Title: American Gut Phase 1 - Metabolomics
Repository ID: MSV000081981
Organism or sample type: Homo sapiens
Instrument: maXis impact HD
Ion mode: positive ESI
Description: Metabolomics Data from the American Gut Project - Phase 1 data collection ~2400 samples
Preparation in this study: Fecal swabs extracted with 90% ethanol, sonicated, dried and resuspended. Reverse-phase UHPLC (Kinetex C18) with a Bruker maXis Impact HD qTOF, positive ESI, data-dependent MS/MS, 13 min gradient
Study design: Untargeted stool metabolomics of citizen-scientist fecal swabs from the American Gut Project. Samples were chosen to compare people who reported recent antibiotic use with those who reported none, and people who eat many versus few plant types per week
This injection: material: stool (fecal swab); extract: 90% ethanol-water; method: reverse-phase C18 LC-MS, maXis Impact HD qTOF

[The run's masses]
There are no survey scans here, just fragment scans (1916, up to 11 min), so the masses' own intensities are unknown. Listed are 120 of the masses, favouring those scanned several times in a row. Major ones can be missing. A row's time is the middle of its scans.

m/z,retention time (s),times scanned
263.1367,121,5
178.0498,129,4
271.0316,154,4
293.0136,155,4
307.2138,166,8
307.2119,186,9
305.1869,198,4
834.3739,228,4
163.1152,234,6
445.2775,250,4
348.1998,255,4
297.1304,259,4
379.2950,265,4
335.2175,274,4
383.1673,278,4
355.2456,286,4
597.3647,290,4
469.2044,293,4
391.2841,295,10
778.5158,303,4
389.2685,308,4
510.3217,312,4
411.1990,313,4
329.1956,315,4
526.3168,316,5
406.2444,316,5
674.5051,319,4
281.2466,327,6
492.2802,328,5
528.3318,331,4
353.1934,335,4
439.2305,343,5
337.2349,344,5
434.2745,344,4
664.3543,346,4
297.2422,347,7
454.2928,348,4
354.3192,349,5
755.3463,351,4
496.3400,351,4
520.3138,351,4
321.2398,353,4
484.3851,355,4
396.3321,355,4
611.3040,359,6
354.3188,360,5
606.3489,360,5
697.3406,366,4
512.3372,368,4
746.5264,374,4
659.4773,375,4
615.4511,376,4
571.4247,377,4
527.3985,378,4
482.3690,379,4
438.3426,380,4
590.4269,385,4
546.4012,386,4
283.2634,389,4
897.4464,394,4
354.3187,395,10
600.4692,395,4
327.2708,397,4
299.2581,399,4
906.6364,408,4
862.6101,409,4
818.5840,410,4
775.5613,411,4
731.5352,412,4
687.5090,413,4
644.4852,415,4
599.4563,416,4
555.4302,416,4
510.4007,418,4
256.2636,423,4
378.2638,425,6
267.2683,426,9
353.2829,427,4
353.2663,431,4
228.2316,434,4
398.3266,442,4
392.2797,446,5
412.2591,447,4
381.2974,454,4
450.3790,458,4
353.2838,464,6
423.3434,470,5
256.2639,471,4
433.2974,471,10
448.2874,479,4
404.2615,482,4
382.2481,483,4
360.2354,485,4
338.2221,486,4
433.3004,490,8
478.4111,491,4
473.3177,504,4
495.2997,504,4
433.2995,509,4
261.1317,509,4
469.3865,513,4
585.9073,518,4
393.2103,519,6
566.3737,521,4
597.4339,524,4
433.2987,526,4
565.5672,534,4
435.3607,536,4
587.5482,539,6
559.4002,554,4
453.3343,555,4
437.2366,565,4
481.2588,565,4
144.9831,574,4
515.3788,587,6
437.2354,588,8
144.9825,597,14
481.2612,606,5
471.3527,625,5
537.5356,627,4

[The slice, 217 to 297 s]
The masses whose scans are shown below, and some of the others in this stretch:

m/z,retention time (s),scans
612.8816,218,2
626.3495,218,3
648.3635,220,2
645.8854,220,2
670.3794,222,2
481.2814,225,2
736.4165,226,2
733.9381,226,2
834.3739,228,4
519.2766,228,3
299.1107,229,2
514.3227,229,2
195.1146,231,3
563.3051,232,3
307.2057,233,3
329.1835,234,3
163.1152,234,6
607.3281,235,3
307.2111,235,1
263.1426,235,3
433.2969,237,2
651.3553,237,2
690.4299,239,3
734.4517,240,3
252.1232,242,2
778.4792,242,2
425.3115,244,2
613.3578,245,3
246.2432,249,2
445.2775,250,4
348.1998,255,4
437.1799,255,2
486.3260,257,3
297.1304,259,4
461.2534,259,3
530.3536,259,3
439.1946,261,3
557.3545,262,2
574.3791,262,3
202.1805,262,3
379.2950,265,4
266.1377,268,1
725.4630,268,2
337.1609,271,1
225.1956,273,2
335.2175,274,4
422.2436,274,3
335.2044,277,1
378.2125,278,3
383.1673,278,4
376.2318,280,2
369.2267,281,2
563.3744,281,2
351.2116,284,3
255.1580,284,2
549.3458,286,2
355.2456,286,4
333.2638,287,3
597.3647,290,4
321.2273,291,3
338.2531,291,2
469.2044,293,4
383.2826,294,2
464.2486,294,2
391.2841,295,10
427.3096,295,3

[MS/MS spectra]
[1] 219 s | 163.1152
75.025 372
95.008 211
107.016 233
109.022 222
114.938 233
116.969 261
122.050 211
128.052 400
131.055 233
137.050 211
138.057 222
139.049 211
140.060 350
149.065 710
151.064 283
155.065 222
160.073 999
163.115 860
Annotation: No confident match or formula.

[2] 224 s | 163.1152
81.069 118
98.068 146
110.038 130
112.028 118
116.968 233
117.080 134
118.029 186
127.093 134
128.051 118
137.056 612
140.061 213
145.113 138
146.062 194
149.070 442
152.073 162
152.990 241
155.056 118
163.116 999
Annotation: Mass differences fit 2 H2O to 127.093.

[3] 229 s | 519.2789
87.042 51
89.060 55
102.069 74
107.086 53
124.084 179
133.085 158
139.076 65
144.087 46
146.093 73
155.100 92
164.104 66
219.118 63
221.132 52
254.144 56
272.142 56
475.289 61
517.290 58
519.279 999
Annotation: Best ion formula, uncertain: C25H43O11+. A better scan would help confirm this.

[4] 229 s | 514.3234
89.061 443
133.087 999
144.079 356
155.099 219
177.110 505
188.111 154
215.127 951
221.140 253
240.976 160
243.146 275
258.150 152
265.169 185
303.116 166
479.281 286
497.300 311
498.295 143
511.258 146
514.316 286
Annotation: Best ion formula, uncertain: C23H48NO11+. A better scan would help confirm this.

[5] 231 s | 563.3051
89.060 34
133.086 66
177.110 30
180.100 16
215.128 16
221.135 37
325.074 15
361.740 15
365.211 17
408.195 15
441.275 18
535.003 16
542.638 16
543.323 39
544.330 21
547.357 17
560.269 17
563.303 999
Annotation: Ion formula C25H48NaO12+; adduct and structure open. Another ion of the same compound would help confirm this.

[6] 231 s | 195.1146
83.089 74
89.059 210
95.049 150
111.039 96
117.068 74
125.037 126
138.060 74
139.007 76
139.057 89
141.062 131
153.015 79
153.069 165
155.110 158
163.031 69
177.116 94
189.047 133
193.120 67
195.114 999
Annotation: Best ion formula, uncertain: C8H20O3P+. This spectrum alone may not be enough to confirm it.

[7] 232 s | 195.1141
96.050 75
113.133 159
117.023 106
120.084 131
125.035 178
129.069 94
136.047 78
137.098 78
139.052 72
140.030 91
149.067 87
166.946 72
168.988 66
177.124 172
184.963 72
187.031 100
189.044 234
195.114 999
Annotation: Best ion formula, uncertain: C8H20O3P+. This spectrum alone may not be enough to confirm it.

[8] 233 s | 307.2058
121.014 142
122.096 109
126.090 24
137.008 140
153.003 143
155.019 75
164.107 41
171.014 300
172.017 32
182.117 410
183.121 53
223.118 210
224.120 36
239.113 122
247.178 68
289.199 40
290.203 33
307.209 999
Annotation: Unassigned.

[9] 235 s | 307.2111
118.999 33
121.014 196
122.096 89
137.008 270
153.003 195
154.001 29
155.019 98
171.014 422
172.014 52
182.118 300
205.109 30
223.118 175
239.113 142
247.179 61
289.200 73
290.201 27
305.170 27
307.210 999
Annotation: Mass differences fit H2O to 289.200. By mass alone: 122.096 C8H12N+.

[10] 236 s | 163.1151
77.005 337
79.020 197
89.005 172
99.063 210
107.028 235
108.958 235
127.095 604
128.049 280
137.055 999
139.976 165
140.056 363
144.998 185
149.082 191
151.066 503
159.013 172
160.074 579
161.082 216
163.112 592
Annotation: Mass differences fit 2 H2O to 127.095.

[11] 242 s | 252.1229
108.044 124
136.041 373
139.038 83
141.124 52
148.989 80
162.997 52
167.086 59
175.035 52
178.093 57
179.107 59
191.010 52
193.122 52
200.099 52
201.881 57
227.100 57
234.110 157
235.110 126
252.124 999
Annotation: Ion formula C13H18NO4+; adduct and structure open.

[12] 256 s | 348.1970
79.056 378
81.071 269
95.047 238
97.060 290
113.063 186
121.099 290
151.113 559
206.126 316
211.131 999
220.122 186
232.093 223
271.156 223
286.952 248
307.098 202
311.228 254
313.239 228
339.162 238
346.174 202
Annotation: Unassigned.

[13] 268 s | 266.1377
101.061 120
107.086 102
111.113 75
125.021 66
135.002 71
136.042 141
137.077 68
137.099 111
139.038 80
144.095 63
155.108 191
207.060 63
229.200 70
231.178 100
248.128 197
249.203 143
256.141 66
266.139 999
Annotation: By mass alone: 107.086 C8H11+.

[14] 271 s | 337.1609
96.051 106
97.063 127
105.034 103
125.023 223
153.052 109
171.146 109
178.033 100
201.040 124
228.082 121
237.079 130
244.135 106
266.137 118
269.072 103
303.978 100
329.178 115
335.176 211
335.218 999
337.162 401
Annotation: No annotation.

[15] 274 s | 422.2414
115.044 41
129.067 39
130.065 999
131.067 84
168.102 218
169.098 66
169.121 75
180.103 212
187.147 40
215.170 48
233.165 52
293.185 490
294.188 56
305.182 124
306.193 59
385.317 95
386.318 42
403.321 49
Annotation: Likely formula C25H31N3O3 ([M+H]+, ion C25H32N3O3+). Estimated probability 0.92.
Peaks:
293.185: C16H25N2O3+
233.165: C14H21N2O+
187.147: C14H19+
168.102: C9H14NO2+
130.065: C9H8N+

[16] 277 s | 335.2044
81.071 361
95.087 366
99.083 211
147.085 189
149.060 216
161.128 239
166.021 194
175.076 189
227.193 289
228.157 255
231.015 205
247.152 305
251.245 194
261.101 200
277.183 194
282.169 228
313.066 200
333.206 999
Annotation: By mass alone: 81.071 C6H9+.

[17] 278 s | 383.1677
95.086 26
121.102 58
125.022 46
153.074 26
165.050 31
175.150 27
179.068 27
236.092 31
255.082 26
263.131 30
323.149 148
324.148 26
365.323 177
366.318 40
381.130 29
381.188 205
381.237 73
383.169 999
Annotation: Best ion formula, uncertain: C17H28NaO8+. A better scan would help confirm this.

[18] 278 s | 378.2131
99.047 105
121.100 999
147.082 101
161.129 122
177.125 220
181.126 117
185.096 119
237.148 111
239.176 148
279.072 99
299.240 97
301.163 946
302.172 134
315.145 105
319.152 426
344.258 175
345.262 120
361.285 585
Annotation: Ion formula C17H32NO8+; adduct and structure open. A better scan would help confirm this. Estimated probability 0.94.
Peaks:
315.145: C15H23O7+
301.163: C15H25O6+ (C2H7NO2 lost)
237.148: C14H21O3+
185.096: C13H13O+
121.100: C9H13+

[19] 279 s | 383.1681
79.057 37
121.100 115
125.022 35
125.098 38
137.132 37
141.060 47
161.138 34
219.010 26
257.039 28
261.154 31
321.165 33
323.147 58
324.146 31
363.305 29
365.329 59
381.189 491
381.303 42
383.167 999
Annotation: Best ion formula, uncertain: C17H28NaO8+. A better scan would help confirm this.

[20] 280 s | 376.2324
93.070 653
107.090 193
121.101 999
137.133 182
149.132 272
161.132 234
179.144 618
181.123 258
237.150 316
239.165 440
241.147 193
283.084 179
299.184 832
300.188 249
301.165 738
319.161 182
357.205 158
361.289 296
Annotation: Best ion formula, uncertain: C18H34NO7+.

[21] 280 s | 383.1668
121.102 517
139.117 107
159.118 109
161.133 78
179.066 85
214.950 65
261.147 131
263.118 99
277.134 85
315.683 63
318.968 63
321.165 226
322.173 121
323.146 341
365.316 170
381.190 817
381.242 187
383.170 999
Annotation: Mass differences fit C2H4O2 to 323.146. By mass alone: 161.133 C12H17+.

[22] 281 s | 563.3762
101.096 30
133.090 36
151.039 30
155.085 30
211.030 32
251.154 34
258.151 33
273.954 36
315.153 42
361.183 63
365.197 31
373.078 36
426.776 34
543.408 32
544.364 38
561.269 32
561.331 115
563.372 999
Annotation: Ion formula C27H56NaO10+; adduct and structure open. Another ion of the same compound would help confirm this.

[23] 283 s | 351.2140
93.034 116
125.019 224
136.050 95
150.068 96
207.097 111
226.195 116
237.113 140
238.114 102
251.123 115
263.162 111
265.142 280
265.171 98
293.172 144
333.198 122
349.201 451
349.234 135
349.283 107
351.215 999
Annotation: By mass alone: 93.034 C6H5O+.

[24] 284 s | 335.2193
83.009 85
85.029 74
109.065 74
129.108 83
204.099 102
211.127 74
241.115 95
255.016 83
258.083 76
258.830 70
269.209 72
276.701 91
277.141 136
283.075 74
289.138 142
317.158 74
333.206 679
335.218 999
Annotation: Best ion formula, uncertain: C18H32NaO4+.

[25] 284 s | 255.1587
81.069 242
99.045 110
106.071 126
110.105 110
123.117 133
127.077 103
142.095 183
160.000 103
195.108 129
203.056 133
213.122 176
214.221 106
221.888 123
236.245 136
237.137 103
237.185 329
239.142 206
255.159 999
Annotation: Mass differences fit C5H8O4 to 123.117. By mass alone: 123.117 C9H15+, 81.069 C6H9+.

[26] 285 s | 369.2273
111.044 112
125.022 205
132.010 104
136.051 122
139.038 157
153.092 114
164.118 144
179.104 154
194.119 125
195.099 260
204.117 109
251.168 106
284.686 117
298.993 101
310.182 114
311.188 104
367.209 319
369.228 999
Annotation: By mass alone: 111.044 C6H7O2+.

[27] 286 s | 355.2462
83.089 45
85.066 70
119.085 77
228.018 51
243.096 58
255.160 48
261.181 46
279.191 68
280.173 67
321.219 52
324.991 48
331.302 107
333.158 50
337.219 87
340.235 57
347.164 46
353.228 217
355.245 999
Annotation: Ion formula C18H36NaO5+; adduct and structure open. Another ion of the same compound would help confirm this.

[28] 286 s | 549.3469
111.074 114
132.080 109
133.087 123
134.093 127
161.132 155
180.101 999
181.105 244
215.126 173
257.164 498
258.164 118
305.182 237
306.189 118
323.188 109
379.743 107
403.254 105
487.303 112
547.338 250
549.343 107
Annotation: By mass alone: 161.132 C12H17+, 133.087 C6H13O3+, 132.080 C9H10N+.

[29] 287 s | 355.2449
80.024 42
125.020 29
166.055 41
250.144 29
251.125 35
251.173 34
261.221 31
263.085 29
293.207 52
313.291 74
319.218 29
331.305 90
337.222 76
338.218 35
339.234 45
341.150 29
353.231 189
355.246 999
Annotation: Best ion formula, uncertain: C18H36NaO5+. Another ion of the same compound would help confirm this.

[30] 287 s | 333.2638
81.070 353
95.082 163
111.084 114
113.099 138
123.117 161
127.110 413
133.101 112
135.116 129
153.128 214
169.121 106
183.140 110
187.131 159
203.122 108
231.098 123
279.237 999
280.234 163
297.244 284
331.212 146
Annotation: Ion formula C18H37O5+; adduct and structure open. A better scan would help confirm this.

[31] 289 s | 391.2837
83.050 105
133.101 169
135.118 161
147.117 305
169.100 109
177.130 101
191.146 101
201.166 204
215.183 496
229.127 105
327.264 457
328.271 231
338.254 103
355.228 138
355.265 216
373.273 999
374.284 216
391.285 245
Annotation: Ion formula C24H39O4+; adduct and structure open.

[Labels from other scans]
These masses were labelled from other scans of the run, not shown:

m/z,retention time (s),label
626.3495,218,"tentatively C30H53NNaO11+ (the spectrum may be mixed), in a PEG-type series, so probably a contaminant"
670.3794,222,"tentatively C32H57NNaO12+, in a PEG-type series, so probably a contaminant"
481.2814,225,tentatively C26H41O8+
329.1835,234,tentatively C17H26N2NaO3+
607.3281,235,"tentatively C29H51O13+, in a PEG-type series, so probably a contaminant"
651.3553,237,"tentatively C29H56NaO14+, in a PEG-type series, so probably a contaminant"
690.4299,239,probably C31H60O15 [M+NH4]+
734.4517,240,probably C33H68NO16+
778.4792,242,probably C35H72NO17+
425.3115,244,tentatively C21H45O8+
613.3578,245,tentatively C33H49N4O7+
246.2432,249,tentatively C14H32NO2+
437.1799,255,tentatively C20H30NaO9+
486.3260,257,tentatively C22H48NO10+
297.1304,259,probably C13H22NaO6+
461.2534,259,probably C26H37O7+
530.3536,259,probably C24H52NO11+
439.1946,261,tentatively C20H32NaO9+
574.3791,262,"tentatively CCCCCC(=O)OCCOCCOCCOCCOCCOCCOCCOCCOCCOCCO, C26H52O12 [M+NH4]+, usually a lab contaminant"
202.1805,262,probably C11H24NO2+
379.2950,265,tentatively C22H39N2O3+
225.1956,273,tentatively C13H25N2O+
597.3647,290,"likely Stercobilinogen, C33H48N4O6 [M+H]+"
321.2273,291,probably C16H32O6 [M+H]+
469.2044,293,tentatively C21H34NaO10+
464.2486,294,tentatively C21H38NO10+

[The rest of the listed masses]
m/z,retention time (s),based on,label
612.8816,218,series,"likely a PEG-type polymer or detergent, one of a series with steps of C2H4O"
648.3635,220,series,"likely a PEG-type polymer or detergent, one of a series with steps of C2H4O"
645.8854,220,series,"likely a PEG-type polymer or detergent, one of a series with steps of C2H4O"
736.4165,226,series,"likely a PEG-type polymer or detergent, one of a series with steps of C2H4O"
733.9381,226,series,"likely a PEG-type polymer or detergent, one of a series with steps of C2H4O"
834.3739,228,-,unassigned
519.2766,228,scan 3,"tentatively C25H43O11+, in a PEG-type series, so probably a contaminant"
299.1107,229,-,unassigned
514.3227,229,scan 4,tentatively C23H48NO11+
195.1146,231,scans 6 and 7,tentatively C8H20O3P+
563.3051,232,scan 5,"probably C25H48NaO12+, in a PEG-type series, so probably a contaminant"
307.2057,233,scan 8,unassigned
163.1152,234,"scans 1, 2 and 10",unassigned
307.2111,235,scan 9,unassigned
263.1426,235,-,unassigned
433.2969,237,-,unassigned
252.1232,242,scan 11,probably C13H18NO4+
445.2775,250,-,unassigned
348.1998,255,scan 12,unassigned
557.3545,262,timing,"probably [M+H]+ of the molecule that gives 574.3791 (tentatively CCCCCC(=O)OCCOCCOCCOCCOCCOCCOCCOCCOCCOCCO), usually a lab contaminant"
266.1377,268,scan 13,unassigned
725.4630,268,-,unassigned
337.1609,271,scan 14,unassigned
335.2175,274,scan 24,tentatively C18H32NaO4+
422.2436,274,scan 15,probably C25H31N3O3 [M+H]+
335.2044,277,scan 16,unassigned
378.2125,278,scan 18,probably C17H32NO8+
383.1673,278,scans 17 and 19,tentatively C17H28NaO8+
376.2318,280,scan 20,tentatively C18H34NO7+
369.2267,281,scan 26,unassigned
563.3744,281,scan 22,probably C27H56NaO10+
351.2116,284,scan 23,unassigned
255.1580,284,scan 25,unassigned
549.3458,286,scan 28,unassigned
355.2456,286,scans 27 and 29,probably C18H36NaO5+
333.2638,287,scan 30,probably C18H37O5+
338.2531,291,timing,probably [M+NH4]+ of the molecule that gives 321.2273 (C16H32O6)
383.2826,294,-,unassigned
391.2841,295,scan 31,probably C24H39O4+
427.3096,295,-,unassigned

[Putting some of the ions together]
- At 262 s, 2 masses probably come from one molecule, tentatively CCCCCC(=O)OCCOCCOCCOCCOCCOCCOCCOCCOCCOCCO (C26H52O12), usually a lab contaminant: 574.3791 [M+NH4]+ and 557.3545 [M+H]+.
- At 291 s, 2 masses probably come from one molecule, C16H32O6: 321.2273 [M+H]+ and 338.2531 [M+NH4]+.